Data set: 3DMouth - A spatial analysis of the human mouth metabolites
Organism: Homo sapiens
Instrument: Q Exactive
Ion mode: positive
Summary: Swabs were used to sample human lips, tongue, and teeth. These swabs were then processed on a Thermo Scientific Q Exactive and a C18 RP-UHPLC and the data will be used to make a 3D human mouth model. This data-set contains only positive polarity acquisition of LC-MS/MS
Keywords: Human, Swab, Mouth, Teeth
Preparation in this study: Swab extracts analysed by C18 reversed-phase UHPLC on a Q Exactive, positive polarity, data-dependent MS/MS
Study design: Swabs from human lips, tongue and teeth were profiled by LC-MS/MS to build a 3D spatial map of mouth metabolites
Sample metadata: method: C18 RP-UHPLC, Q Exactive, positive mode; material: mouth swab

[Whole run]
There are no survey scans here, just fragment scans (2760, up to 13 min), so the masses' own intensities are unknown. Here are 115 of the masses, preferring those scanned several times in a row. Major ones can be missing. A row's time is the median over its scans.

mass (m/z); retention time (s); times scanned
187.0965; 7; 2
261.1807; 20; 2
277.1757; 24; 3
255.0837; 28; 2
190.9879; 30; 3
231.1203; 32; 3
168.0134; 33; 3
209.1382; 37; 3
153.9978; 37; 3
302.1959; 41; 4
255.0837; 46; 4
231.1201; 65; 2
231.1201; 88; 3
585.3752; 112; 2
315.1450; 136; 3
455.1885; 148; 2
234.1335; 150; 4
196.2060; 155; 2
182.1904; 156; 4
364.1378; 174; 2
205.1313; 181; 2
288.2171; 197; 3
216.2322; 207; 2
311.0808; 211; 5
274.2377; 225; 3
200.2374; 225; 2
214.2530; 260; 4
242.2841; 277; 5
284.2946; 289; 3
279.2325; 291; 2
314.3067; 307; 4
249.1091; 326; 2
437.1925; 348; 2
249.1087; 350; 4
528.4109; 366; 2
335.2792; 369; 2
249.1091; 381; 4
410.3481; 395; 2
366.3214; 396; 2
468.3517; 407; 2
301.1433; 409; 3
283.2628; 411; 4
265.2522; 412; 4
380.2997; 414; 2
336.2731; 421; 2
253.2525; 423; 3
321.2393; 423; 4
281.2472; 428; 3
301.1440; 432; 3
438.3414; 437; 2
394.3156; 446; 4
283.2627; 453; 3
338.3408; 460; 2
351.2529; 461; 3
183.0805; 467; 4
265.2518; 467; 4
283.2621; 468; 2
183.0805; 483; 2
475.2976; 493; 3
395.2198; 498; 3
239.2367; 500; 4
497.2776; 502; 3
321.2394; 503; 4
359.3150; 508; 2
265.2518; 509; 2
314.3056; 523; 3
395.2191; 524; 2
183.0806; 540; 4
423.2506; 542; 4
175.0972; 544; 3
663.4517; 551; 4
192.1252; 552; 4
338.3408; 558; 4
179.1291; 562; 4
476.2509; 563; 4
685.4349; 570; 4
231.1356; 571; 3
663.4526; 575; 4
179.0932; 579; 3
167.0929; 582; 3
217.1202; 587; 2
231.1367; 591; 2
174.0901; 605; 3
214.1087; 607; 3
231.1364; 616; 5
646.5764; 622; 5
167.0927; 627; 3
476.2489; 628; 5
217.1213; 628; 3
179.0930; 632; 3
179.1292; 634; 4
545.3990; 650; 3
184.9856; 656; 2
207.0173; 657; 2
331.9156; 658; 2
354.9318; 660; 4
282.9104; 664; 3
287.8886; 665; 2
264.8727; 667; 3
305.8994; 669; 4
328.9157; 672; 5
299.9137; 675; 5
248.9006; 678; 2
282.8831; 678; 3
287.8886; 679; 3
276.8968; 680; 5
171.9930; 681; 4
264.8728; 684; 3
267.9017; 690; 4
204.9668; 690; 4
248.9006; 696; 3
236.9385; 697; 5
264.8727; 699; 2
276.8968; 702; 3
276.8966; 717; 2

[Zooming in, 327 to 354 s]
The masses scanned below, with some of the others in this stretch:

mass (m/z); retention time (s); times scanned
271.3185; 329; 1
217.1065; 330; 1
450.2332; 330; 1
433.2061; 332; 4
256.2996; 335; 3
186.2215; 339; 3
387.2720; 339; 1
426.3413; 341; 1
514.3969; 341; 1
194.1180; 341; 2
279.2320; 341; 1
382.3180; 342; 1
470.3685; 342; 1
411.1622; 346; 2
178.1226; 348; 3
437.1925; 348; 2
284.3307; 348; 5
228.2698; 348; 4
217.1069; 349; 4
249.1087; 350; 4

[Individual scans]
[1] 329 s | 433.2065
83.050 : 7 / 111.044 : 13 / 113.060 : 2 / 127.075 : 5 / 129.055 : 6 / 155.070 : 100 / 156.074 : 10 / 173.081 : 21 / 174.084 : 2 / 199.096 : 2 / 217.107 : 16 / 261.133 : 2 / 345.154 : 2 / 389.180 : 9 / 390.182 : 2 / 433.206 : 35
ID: Tentatively 1,4,7,14,17,20-hexaoxacyclohexacosane-8,13,21,26-tetrone, O=C1CCCCC(=O)OCCOCCOC(=O)CCCCC(=O)OCCOCCO1 (C20H32O10, [M+H]+). Likely class: Carboxylic acids and derivatives.
Chance of each structure for C20H32O10 [M+H]+:
  1,4,7,14,17,20-hexaoxacyclohexacosane-8,13,21,26-tetrone, O=C1CCCCC(=O)OCCOCCOC(=O)CCCCC(=O)OCCOCCO1, p=0.67
  not listed, p=0.33

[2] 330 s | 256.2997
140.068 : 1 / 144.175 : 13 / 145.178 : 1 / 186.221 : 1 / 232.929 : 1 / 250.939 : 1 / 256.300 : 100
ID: The ion is C17H38N+.

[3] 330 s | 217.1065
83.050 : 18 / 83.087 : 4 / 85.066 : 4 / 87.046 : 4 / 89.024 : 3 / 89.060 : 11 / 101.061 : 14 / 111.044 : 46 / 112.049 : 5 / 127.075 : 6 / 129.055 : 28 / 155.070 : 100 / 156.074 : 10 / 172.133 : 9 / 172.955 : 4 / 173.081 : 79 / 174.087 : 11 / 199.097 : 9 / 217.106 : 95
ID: The ion is C10H17O5+.

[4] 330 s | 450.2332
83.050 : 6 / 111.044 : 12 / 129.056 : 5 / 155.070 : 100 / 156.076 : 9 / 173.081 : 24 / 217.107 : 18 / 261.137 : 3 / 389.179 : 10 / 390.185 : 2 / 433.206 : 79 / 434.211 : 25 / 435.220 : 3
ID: Losses from the precursor: NH3 to 433.206. [M+NH4]+ of C20H32O10, probably 1,4,7,14,17,20-hexaoxacyclohexacosane-8,13,21,26-tetrone, O=C1CCCCC(=O)OCCOCCOC(=O)CCCCC(=O)OCCOCCO1. Likely class: Carboxylic acids and derivatives.
Chance of each structure for C20H32O10 [M+NH4]+:
  1,4,7,14,17,20-hexaoxacyclohexacosane-8,13,21,26-tetrone, O=C1CCCCC(=O)OCCOCCOC(=O)CCCCC(=O)OCCOCCO1, p=0.74
  not listed, p=0.26

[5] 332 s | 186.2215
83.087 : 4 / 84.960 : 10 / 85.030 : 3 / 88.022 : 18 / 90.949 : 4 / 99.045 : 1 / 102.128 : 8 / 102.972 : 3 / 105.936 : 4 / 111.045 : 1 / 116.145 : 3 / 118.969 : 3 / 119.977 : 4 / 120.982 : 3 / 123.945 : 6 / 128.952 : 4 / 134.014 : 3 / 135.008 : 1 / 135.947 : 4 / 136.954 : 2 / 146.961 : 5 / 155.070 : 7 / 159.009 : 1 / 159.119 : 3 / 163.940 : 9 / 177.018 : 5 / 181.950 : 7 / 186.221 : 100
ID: Tentative composition C12H28N+. May be an in-source fragment.

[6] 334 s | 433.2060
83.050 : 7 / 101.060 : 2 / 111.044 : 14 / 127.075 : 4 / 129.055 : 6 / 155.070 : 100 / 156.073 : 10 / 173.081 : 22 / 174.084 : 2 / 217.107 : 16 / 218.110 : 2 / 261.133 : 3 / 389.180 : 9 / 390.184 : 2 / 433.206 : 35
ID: Tentatively 1,4,7,14,17,20-hexaoxacyclohexacosane-8,13,21,26-tetrone, O=C1CCCCC(=O)OCCOCCOC(=O)CCCCC(=O)OCCOCCO1 (C20H32O10, [M+H]+).
Chance of each structure for C20H32O10 [M+H]+:
  1,4,7,14,17,20-hexaoxacyclohexacosane-8,13,21,26-tetrone, O=C1CCCCC(=O)OCCOCCOC(=O)CCCCC(=O)OCCOCCO1, p=0.67
  not listed, p=0.33

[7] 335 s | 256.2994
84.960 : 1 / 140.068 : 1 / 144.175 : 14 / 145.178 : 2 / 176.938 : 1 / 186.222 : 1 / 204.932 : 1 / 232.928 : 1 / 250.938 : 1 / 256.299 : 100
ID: The ion is C17H38N+. Likely class: Organonitrogen compounds. A better scan would help confirm this.

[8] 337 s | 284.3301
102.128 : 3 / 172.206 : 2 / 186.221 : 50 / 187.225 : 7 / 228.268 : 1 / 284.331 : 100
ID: Tentative composition C19H42N+.

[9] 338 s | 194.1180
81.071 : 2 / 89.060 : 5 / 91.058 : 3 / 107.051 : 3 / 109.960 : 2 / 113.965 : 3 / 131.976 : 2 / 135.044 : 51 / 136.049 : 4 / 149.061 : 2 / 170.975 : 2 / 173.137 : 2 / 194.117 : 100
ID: The ion is C11H16NO2+.

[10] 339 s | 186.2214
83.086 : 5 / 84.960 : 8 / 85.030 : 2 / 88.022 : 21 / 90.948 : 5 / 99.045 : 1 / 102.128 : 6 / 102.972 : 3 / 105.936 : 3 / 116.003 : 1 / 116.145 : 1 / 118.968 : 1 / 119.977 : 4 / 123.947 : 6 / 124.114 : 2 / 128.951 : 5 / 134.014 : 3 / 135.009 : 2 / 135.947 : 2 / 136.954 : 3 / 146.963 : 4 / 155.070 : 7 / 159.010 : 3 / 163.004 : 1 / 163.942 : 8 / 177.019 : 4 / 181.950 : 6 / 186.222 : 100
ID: Tentative composition C12H28N+. May be an in-source fragment.

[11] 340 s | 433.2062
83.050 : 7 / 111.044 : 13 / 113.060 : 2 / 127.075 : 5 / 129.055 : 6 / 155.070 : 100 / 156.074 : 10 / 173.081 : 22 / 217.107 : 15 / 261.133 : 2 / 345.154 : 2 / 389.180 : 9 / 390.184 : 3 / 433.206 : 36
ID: Tentatively 1,4,7,14,17,20-hexaoxacyclohexacosane-8,13,21,26-tetrone, O=C1CCCCC(=O)OCCOCCOC(=O)CCCCC(=O)OCCOCCO1 (C20H32O10, [M+H]+).
Chance of each structure for C20H32O10 [M+H]+:
  1,4,7,14,17,20-hexaoxacyclohexacosane-8,13,21,26-tetrone, O=C1CCCCC(=O)OCCOCCOC(=O)CCCCC(=O)OCCOCCO1, p=0.67
  not listed, p=0.33

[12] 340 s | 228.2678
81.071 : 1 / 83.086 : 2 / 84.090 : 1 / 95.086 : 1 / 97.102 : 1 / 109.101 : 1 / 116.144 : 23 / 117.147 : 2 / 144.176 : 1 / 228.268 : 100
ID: The ion is C15H34N+. Likely class: Organonitrogen compounds.

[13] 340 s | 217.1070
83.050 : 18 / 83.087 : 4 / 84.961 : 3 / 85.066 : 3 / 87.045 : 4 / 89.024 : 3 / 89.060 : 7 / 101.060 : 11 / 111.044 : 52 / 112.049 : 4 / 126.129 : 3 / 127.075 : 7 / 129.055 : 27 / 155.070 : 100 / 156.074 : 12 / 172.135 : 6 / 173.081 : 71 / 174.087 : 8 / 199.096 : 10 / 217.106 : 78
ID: The ion is C10H17O5+.

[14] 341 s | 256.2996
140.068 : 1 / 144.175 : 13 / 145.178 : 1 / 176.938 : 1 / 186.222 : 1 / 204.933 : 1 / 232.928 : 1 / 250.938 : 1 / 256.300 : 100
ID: The ion is C17H38N+.

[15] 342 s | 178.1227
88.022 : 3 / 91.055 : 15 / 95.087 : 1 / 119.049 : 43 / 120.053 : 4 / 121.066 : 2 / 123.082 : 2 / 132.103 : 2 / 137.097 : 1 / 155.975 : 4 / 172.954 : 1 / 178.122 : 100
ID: Losses from the precursor: C3H9N to 119.049. The ion is C11H16NO+. A better scan would help confirm this.

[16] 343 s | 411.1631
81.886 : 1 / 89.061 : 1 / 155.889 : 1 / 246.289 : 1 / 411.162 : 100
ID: Tentative composition C18H28NaO9+. This ion alone may not settle the call.

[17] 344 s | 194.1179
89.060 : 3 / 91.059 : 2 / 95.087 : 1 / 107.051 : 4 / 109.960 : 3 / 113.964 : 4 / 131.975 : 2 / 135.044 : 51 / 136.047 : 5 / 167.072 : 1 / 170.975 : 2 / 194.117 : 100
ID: The ion is C11H16NO2+.

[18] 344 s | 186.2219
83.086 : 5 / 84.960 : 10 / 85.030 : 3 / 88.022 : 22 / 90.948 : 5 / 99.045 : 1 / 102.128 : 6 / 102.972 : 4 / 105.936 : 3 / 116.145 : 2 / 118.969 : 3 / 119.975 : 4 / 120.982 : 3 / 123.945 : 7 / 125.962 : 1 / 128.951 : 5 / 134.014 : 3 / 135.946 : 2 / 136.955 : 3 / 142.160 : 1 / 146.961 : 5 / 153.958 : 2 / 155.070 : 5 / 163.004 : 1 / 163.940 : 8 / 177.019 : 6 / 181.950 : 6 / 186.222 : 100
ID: Tentative composition C12H28N+. May be an in-source fragment.

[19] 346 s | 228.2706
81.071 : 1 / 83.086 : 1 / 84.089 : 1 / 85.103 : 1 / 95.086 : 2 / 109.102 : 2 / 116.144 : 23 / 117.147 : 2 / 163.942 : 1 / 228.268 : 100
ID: The ion is C15H34N+. Likely class: Organonitrogen compounds.

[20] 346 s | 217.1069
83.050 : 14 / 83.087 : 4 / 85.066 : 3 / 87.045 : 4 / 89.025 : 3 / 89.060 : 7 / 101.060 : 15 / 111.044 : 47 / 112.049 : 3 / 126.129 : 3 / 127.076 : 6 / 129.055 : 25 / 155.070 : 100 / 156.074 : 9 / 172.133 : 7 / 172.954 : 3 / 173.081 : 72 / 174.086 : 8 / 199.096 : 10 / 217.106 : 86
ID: The ion is C10H17O5+.

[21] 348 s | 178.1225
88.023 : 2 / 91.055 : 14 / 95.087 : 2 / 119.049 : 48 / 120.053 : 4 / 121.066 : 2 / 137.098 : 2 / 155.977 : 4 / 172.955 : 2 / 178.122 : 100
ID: The ion is C11H16NO+.

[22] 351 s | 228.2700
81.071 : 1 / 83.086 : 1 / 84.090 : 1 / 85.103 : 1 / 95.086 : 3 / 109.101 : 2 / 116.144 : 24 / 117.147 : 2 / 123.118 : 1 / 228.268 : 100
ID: The ion is C15H34N+. Likely class: Organonitrogen compounds.

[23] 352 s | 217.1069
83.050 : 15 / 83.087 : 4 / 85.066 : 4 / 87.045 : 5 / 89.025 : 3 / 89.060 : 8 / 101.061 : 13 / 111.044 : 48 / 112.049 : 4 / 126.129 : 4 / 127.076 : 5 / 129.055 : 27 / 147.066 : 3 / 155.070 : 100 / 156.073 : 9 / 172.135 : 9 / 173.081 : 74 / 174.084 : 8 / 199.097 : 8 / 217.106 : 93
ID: The ion is C10H17O5+.

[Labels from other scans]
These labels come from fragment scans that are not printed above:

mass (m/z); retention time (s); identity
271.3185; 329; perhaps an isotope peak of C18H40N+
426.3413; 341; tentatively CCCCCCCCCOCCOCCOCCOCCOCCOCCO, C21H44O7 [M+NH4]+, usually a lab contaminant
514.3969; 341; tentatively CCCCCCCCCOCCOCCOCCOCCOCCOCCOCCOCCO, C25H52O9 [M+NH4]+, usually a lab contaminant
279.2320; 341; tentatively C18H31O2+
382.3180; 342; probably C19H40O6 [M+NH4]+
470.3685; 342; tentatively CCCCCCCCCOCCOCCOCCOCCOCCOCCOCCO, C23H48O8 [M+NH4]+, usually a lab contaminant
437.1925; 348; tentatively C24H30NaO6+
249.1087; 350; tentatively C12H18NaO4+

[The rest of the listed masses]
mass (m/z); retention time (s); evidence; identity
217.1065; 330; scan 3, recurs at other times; C10H17O5+ (perhaps background, or a peak's tail)
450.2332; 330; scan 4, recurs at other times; likely 1,4,7,14,17,20-hexaoxacyclohexacosane-8,13,21,26-tetrone, C20H32O10 [M+NH4]+, usually a lab contaminant (perhaps background, or a peak's tail)
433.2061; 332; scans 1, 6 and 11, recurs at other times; tentatively 1,4,7,14,17,20-hexaoxacyclohexacosane-8,13,21,26-tetrone, C20H32O10 [M+H]+, usually a lab contaminant (perhaps background, or a peak's tail)
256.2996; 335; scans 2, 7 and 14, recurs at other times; C17H38N+ (perhaps background, or a peak's tail)
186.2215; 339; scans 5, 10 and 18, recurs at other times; tentatively C12H28N+ (perhaps background, or a peak's tail)
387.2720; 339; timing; probably [M+Na]+ of the molecule that gives 382.3180 (C19H40O6)
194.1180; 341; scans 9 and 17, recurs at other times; C11H16NO2+ (perhaps background, or a peak's tail)
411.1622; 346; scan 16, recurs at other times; tentatively C18H28NaO9+ (perhaps background, or a peak's tail)
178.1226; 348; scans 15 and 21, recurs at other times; probably C11H16NO+ (perhaps background, or a peak's tail)
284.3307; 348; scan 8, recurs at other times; tentatively C19H42N+ (perhaps background, or a peak's tail)
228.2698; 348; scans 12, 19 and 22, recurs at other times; C15H34N+ (perhaps background, or a peak's tail)
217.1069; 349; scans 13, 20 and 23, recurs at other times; C10H17O5+ (perhaps background, or a peak's tail)

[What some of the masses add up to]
- At 342 s, 2 masses probably come from one molecule, C19H40O6: 382.3180 [M+NH4]+ and 387.2720 [M+Na]+.